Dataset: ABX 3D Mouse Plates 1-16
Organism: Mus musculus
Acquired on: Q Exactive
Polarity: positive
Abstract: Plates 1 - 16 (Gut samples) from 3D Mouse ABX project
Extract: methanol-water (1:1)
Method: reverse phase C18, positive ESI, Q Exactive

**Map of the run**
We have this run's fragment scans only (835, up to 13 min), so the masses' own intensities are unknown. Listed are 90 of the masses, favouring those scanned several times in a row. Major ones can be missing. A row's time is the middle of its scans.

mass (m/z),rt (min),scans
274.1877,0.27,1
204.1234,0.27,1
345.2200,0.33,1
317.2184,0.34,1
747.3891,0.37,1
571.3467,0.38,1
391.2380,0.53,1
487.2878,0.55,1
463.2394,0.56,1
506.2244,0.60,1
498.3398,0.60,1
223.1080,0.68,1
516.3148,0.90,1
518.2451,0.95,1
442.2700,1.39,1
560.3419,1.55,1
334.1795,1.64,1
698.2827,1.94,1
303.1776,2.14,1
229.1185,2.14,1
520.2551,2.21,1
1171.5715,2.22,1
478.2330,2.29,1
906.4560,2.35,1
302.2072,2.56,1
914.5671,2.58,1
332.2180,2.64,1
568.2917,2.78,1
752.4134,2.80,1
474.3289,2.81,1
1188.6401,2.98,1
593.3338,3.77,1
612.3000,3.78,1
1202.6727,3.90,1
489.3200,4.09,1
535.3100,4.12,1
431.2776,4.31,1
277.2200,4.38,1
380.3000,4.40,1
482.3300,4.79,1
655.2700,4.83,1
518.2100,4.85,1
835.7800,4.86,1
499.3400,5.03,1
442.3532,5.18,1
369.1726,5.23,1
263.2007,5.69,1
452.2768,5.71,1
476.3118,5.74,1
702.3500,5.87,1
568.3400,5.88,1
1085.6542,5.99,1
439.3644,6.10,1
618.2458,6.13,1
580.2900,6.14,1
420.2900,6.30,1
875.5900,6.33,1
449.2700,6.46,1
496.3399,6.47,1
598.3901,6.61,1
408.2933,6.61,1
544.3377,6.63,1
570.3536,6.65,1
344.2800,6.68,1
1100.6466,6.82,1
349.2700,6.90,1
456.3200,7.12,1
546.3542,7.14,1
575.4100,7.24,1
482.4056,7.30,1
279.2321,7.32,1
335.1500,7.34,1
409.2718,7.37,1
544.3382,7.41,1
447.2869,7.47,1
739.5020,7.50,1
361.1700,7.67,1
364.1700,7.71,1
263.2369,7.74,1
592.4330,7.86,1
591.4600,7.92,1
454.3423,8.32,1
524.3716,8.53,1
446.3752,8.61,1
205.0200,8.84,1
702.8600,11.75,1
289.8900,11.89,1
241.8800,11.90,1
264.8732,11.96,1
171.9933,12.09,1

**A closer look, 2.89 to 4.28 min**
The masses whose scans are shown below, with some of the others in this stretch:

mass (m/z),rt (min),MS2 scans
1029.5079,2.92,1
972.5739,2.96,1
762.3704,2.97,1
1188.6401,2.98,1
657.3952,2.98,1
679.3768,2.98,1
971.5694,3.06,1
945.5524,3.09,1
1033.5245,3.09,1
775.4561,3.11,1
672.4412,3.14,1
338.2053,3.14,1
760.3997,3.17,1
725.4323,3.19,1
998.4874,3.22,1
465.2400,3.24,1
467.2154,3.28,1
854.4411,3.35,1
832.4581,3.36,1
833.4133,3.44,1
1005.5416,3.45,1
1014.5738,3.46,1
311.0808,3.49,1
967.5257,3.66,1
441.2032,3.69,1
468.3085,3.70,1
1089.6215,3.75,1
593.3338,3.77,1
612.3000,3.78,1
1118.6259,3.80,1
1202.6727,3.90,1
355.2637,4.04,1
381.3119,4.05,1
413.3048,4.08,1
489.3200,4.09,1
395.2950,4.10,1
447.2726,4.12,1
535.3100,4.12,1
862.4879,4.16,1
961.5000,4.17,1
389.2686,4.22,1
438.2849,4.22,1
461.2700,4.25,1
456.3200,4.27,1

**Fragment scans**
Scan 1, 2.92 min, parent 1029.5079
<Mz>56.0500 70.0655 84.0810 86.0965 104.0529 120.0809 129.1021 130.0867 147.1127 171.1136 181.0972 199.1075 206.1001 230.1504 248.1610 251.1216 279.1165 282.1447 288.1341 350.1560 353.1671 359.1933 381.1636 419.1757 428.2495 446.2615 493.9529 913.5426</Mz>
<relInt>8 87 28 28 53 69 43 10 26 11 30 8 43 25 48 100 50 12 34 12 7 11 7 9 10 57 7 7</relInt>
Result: Ion formula probably C48H73N10O13S+. Estimated probability 0.72.
Peaks: 913.5426 C46H73N8O11+ loss of C2N2O2S; 282.1447 C13H20N3O4+; 248.1610 C10H22N3O4+; 230.1504 C10H20N3O3+; 199.1075 C9H15N2O3+; 181.0972 C9H13N2O2+; 171.1136 C8H15N2O2+; 147.1127 C6H15N2O2+; 130.0867 C6H12NO2+; 129.1021 C6H13N2O+; 120.0809 C8H10N+; 104.0529 C4H10NS+; 86.0965 C5H12N+; 84.0810 C5H10N+; 70.0655 C4H8N+; 56.0500 C3H6N+
Chance of each structure for C48H72N10O13S [M+H]+: CSCCC(N)C(=O)NC(Cc1ccccc1)C(=O)NC(C)C(=O)NC(CO)C(=O)NC(Cc1ccccc1)C(=O)N1CCCC1C(=O)NC(C(=O)NC(C(=O)NC(CCCCN)C(=O)O)C(C)O)C(C)O (in silico) 0.12; something else 0.88

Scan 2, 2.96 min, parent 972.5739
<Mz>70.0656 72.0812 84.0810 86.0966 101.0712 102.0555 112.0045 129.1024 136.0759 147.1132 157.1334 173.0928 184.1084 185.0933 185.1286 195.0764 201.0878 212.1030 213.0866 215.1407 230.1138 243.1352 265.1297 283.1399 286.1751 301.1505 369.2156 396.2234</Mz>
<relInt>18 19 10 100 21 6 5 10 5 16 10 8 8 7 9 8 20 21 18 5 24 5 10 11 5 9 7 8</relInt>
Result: Small ions: 147.1132 C6H15N2O2+, 136.0759 C8H10NO+, 129.1024 C6H13N2O+, 102.0555 C4H8NO2+, 101.0712 C4H9N2O+, 86.0966 C5H12N+, 84.0810 C5H10N+, 72.0812 C4H10N+, 70.0656 C4H8N+. No formula scored well. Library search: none.

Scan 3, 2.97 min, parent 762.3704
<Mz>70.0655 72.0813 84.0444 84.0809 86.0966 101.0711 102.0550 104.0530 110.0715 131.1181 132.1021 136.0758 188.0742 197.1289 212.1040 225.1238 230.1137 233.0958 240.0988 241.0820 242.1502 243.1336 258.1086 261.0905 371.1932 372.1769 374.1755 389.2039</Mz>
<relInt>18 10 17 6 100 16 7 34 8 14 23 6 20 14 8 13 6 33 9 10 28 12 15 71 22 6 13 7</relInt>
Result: Ion C32H56N7O12S+, likely [M+H]+ of C32H55N7O12S; structure open. Estimated probability 0.82. Class: Carboxylic acids and derivatives.
Peaks: 258.1086 C10H16N3O5+; 243.1336 C11H19N2O4+; 242.1502 C11H20N3O3+; 241.0820 C10H13N2O5+; 230.1137 C9H16N3O4+; 225.1238 C11H17N2O3+; 212.1040 C9H14N3O3+; 197.1289 C10H17N2O2+; 188.0742 C8H14NO2S+; 136.0758 C8H10NO+; 132.1021 C6H14NO2+; 131.1181 C6H15N2O+; 110.0715 C5H8N3+; 104.0530 C4H10NS+; 102.0550 C4H8NO2+; 101.0711 C4H9N2O+; 86.0966 C5H12N+; 84.0809 C5H10N+; 84.0444 C4H6NO+; 72.0813 C4H10N+; 70.0655 C4H8N+

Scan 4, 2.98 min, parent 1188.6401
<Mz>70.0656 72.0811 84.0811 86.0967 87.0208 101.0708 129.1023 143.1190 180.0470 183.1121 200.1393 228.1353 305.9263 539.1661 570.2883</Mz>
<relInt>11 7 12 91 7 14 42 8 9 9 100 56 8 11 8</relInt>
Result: Tentatively CCC(C)C(NC(=O)C(CC(=O)O)NC(=O)C(NC(=O)C1CCCN1C(=O)C(N)CCC(=O)O)C(C)CC)C(=O)O or a related isomer (C26H43N5O10, [2M+NH4]+). Estimated probability 0.52. Class: Polypeptides. Another ion of the same compound would help confirm this.
Peaks: 228.1353 C10H18N3O3+; 200.1393 C9H18N3O2+; 143.1190 C7H15N2O+; 129.1023 C6H13N2O+; 101.0708 C4H9N2O+; 86.0967 C5H12N+; 84.0811 C5H10N+; 72.0811 C4H10N+; 70.0656 C4H8N+

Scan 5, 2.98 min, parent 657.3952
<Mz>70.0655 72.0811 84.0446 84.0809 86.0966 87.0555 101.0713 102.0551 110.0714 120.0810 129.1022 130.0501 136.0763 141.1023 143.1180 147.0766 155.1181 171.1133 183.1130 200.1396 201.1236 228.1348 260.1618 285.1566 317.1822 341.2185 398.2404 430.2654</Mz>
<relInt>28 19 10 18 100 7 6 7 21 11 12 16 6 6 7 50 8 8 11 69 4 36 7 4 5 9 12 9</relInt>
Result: Ion formula probably C29H53N8O9+. Estimated probability 0.64.
Peaks: 317.1822 C13H25N4O5+; 228.1348 C10H18N3O3+; 201.1236 C9H17N2O3+; 200.1396 C9H18N3O2+; 183.1130 C9H15N2O2+; 171.1133 C8H15N2O2+; 155.1181 C8H15N2O+; 147.0766 C5H11N2O3+; 143.1180 C7H15N2O+; 141.1023 C7H13N2O+; 136.0763 C8H10NO+; 130.0501 C5H8NO3+; 129.1022 C6H13N2O+; 120.0810 C8H10N+; 110.0714 C5H8N3+; 102.0551 C4H8NO2+; 101.0713 C4H9N2O+; 87.0555 C3H7N2O+; 86.0966 C5H12N+; 84.0809 C5H10N+; 84.0446 C4H6NO+; 72.0811 C4H10N+; 70.0655 C4H8N+

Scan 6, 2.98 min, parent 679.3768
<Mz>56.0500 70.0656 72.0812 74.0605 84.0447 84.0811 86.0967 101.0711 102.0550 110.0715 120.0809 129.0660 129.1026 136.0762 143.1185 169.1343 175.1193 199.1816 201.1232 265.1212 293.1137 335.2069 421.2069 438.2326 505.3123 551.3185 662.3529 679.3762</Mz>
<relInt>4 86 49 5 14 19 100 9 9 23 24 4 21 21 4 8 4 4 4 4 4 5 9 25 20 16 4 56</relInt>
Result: Ranked ion formulas (unconfirmed): C30H55N4O13+ 0.57. Under C30H55N4O13+: fragment formulas: 551.3185 C25H47N2O11+, 505.3123 C24H45N2O9+, 421.2069 C19H33O10+, 293.1137 C14H17N2O5+, 175.1193 C6H15N4O2+, 169.1343 C9H17N2O+, 136.0762 C8H10NO+, 129.1026 C6H13N2O+, 120.0809 C8H10N+, 110.0715 C5H8N3+, 102.0550 C4H8NO2+, 101.0711 C4H9N2O+, 86.0967 C5H12N+, 84.0811 C5H10N+, 84.0447 C4H6NO+, 74.0605 C3H8NO+, 72.0812 C4H10N+, 70.0656 C4H8N+, 56.0500 C3H6N+. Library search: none.

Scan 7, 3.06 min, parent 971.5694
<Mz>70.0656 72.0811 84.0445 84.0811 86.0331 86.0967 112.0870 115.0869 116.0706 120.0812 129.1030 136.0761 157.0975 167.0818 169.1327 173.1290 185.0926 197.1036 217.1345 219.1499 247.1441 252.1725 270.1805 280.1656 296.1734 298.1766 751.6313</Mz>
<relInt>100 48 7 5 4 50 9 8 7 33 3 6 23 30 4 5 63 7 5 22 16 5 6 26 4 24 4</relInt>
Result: Ion formula probably C46H75N12O11+. Estimated probability 0.64.
Peaks: 280.1656 C14H22N3O3+; 247.1441 C14H19N2O2+; 219.1499 C13H19N2O+; 217.1345 C13H17N2O+; 197.1036 C8H13N4O2+; 185.0926 C8H13N2O3+; 173.1290 C8H17N2O2+; 167.0818 C8H11N2O2+; 157.0975 C7H13N2O2+; 136.0761 C8H10NO+; 120.0812 C8H10N+; 116.0706 C5H10NO2+; 115.0869 C5H11N2O+; 112.0870 C5H10N3+; 86.0967 C5H12N+; 84.0811 C5H10N+; 84.0445 C4H6NO+; 72.0811 C4H10N+; 70.0656 C4H8N+

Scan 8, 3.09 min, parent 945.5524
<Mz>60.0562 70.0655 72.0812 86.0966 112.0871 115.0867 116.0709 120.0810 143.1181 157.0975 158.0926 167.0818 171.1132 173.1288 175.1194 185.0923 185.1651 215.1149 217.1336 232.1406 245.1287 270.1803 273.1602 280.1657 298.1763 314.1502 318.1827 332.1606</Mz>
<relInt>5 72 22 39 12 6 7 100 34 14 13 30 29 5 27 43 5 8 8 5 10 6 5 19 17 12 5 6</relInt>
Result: Ion formula probably C44H73N12O11+. Estimated probability 0.88. Class: Polypeptides.
Peaks: 332.1606 C17H22N3O4+; 318.1827 C17H24N3O3+; 314.1502 C17H20N3O3+; 298.1763 C14H24N3O4+; 280.1657 C14H22N3O3+; 273.1602 C16H21N2O2+; 245.1287 C14H17N2O2+; 232.1406 C8H18N5O3+; 217.1336 C13H17N2O+; 215.1149 C8H15N4O3+; 185.1651 C10H21N2O+; 185.0923 C8H13N2O3+; 175.1194 C6H15N4O2+; 173.1288 C8H17N2O2+; 171.1132 C8H15N2O2+; 167.0818 C8H11N2O2+; 158.0926 C6H12N3O2+; 157.0975 C7H13N2O2+; 143.1181 C7H15N2O+; 120.0810 C8H10N+; 116.0709 C5H10NO2+; 115.0867 C5H11N2O+; 112.0871 C5H10N3+; 86.0966 C5H12N+; 72.0812 C4H10N+; 70.0655 C4H8N+

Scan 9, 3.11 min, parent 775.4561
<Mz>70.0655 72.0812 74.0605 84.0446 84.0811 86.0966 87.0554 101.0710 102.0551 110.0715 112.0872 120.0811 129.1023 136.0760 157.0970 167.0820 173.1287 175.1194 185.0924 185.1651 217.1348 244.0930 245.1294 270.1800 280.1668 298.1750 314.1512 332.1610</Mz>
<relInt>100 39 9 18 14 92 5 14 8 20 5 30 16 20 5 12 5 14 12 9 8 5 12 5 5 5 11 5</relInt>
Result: Small ions: 167.0820 C8H11N2O2+, 136.0760 C8H10NO+, 129.1023 C6H13N2O+, 120.0811 C8H10N+, 112.0872 C5H10N3+, 110.0715 C5H8N3+, 102.0551 C4H8NO2+, 101.0710 C4H9N2O+, 87.0554 C3H7N2O+, 86.0966 C5H12N+, 84.0811 C5H10N+, 84.0446 C4H6NO+, 74.0605 C3H8NO+, 72.0812 C4H10N+, 70.0655 C4H8N+. No formula scored well. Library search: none.

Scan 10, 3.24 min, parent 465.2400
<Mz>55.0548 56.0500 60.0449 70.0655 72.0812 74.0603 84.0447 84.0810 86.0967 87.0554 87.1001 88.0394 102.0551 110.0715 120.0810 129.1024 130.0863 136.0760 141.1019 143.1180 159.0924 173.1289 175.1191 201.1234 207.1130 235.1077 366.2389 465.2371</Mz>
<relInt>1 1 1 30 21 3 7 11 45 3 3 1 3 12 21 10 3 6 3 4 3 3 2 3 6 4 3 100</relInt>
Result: Small ions: 173.1289 C8H17N2O2+, 159.0924 C10H11N2+, 143.1180 C7H15N2O+, 136.0760 C8H10NO+, 130.0863 C6H12NO2+, 129.1024 C6H13N2O+, 120.0810 C8H10N+, 110.0715 C5H8N3+, 102.0551 C4H8NO2+, 87.0554 C3H7N2O+, 86.0967 C5H12N+, 84.0810 C5H10N+, 84.0447 C4H6NO+, 74.0603 C3H8NO+, 72.0812 C4H10N+, 70.0655 C4H8N+. Ranked ion formulas (unconfirmed): C27H33N2O5+ 0.09. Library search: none.

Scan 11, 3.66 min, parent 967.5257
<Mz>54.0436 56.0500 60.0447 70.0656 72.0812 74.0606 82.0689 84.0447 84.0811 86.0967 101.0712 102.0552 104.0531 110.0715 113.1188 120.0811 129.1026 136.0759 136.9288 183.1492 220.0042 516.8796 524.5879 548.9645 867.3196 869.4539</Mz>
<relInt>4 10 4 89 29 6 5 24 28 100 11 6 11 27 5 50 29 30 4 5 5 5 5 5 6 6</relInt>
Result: Ion formula probably C45H72N10NaO12+. Another ion of the same compound would help confirm this. Estimated probability 0.72.
Peaks: 183.1492 C10H19N2O+; 136.0759 C8H10NO+; 129.1026 C6H13N2O+; 120.0811 C8H10N+; 110.0715 C5H8N3+; 102.0552 C4H8NO2+; 101.0712 C4H9N2O+; 86.0967 C5H12N+; 84.0811 C5H10N+; 84.0447 C4H6NO+; 74.0606 C3H8NO+; 72.0812 C4H10N+; 70.0656 C4H8N+; 60.0447 C2H6NO+; 56.0500 C3H6N+

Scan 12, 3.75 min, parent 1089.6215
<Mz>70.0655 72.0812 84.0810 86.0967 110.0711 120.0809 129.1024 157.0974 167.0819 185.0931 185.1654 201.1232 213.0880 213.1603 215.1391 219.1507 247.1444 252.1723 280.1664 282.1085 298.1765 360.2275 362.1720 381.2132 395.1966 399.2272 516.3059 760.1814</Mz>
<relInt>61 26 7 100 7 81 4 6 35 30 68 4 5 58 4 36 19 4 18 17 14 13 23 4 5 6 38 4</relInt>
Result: Ion C52H85N10O15+, likely [M+H]+ of C52H84N10O15; structure open. Estimated probability 0.74.
Peaks: 298.1765 C14H24N3O4+; 282.1085 C12H16N3O5+; 280.1664 C14H22N3O3+; 247.1444 C14H19N2O2+; 215.1391 C10H19N2O3+; 213.1603 C11H21N2O2+; 185.1654 C10H21N2O+; 185.0931 C8H13N2O3+; 167.0819 C8H11N2O2+; 157.0974 C7H13N2O2+; 129.1024 C6H13N2O+; 120.0809 C8H10N+; 110.0711 C5H8N3+; 86.0967 C5H12N+; 84.0810 C5H10N+; 72.0812 C4H10N+; 70.0655 C4H8N+

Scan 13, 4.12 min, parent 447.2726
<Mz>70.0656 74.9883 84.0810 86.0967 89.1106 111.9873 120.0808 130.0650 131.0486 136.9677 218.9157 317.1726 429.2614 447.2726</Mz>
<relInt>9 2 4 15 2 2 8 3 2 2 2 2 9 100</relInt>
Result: Neutral losses: H2O to 429.2614. Small ions: 130.0650 C9H8N+, 120.0808 C8H10N+, 86.0967 C5H12N+, 84.0810 C5H10N+, 70.0656 C4H8N+. No formula scored well. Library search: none.

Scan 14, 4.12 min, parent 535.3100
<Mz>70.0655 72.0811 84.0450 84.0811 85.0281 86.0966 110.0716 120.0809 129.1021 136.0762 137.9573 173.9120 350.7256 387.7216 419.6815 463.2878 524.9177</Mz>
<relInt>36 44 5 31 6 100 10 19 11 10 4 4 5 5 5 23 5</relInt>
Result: Small ions: 136.0762 C8H10NO+, 120.0809 C8H10N+, 110.0716 C5H8N3+, 86.0966 C5H12N+, 85.0281 C4H5O2+, 84.0811 C5H10N+, 84.0450 C4H6NO+, 72.0811 C4H10N+, 70.0655 C4H8N+. No formula scored well. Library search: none.

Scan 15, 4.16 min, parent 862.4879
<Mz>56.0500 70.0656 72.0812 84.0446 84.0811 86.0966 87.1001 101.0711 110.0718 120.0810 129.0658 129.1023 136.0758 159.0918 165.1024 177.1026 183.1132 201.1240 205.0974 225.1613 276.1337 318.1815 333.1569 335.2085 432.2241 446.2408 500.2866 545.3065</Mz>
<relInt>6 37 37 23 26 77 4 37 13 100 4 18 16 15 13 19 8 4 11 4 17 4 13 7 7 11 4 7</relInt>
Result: Small ions: 165.1024 C9H13N2O+, 159.0918 C10H11N2+, 136.0758 C8H10NO+, 129.1023 C6H13N2O+, 120.0810 C8H10N+, 101.0711 C4H9N2O+, 86.0966 C5H12N+, 84.0811 C5H10N+, 84.0446 C4H6NO+, 72.0812 C4H10N+, 70.0656 C4H8N+, 56.0500 C3H6N+. No formula scored well. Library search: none.

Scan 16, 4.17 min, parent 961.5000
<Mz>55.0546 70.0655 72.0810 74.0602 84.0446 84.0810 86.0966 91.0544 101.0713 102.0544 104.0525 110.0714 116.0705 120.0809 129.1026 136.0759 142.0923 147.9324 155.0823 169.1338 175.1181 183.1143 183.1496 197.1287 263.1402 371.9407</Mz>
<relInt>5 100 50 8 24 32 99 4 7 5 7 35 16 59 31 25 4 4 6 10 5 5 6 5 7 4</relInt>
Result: Small ions: 169.1338 C9H17N2O+, 136.0759 C8H10NO+, 129.1026 C6H13N2O+, 120.0809 C8H10N+, 116.0705 C5H10NO2+, 110.0714 C5H8N3+, 101.0713 C4H9N2O+, 86.0966 C5H12N+, 84.0810 C5H10N+, 84.0446 C4H6NO+, 74.0602 C3H8NO+, 72.0810 C4H10N+, 70.0655 C4H8N+, 55.0546 C4H7+. No formula scored well. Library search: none.

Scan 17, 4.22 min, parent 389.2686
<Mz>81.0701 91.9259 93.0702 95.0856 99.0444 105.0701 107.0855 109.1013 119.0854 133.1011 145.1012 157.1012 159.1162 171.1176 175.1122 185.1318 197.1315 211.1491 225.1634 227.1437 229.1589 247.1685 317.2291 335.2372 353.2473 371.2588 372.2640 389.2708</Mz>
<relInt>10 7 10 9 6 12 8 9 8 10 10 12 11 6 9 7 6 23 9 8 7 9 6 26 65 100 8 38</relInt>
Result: Ion C24H37O4+, likely [M+H-2H2O]+ of C24H40O6; structure open. Estimated probability 0.81. Class: Steroids and steroid derivatives.
Peaks: 389.2708 C24H37O4+ precursor; 371.2588 C24H35O3+ loss of H2O; 353.2473 C24H33O2+ loss of 2 H2O; 335.2372 C24H31O+ loss of 3 H2O; 229.1589 C16H21O+ loss of C8H16O3; 227.1437 C16H19O+ loss of C8H18O3; 225.1634 C17H21+ loss of C7H16O4; 211.1491 C16H19+ loss of C8H18O4; 185.1318 C14H17+; 175.1122 C12H15O+; 171.1176 C13H15+; 159.1162 C12H15+; 157.1012 C12H13+; 145.1012 C11H13+; 133.1011 C10H13+; 119.0854 C9H11+; 109.1013 C8H13+; 107.0855 C8H11+; 105.0701 C8H9+; 99.0444 C5H7O2+; 95.0856 C7H11+; 93.0702 C7H9+; 81.0701 C6H9+
Chance of each structure: 3beta,7alpha,12alpha-Trihydroxychol-5-en-24-oic Acid, CC(CCC(=O)O)C1CCC2C3C(O)C=C4CC(O)CCC4(C)C3CC(O)C12C as [M+H-H2O]+ 0.11; CC(CCC(=O)O)C1CCC2C3C(O)C(O)C4CC(O)CCC4(C)C3CC(O)C12C as [M+H-2H2O]+ 0.05; CC(CCC(=O)O)C1CCC2C3C(=O)C(O)C4CC(O)CCC4(C)C3CCC12C as [M+H-H2O]+ 0.04; something else 0.80

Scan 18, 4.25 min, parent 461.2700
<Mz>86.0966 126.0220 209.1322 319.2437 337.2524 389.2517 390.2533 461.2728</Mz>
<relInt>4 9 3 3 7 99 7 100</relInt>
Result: Ion formula probably C21H42NaO9+. This scan alone may not settle the call. Estimated probability 0.54.
Peaks: 461.2728 C21H42NaO9+ precursor; 389.2517 C18H38NaO7+ loss of C3H4O2
Chance of each structure for C21H42O9 [M+Na]+: CCCCCCOCCOCCOCCOCCOCCOCCOCCC(=O)O 0.17; CC(O)COC(C)COC(C)COC(C)COC(C)COC(C)COCCC(=O)O 0.08; something else 0.75

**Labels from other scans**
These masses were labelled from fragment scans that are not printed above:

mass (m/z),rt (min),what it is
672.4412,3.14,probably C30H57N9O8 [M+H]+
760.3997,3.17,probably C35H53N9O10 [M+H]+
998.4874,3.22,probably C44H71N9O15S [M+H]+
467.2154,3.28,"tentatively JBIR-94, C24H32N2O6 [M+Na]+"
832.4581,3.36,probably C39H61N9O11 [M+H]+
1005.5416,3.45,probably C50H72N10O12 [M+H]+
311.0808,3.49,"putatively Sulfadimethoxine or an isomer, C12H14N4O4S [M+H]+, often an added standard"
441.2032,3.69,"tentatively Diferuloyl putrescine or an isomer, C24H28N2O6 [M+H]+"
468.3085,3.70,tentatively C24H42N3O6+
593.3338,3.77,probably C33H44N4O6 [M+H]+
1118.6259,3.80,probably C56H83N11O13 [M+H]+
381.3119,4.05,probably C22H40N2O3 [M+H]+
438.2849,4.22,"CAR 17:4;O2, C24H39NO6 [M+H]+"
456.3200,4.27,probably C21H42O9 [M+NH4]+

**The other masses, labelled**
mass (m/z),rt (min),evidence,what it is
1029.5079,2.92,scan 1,tentatively C48H73N10O13S+
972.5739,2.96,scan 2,no label
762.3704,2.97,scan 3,probably C32H55N7O12S [M+H]+
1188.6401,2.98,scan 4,"tentatively CCC(C)C(NC(=O)C(CC(=O)O)NC(=O)C(NC(=O)C1CCCN1C(=O)C(N)CCC(=O)O)C(C)CC)C(=O)O or an isomer, C26H43N5O10 [2M+NH4]+"
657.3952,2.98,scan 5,tentatively C29H53N8O9+
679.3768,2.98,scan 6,no label
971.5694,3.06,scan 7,tentatively C46H75N12O11+
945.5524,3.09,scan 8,tentatively C44H73N12O11+
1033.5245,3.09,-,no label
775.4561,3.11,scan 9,no label
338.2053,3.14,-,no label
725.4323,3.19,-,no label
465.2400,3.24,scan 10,no label
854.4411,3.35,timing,probably [M+Na]+ of the molecule that gives 832.4581 (C39H61N9O11)
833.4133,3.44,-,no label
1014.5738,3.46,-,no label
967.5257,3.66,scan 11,tentatively C45H72N10NaO12+
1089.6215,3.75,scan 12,probably C52H84N10O15 [M+H]+
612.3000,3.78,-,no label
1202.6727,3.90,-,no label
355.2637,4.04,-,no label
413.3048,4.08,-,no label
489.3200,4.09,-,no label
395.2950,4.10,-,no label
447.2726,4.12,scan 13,no label
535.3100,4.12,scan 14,no label
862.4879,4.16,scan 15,no label
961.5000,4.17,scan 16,no label
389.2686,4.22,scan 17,probably C24H40O6 [M+H-2H2O]+
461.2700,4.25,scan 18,tentatively C21H42NaO9+

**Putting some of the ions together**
- At 3.36 min, 2 masses probably come from one molecule, C39H61N9O11: 832.4581 [M+H]+ and 854.4411 [M+Na]+.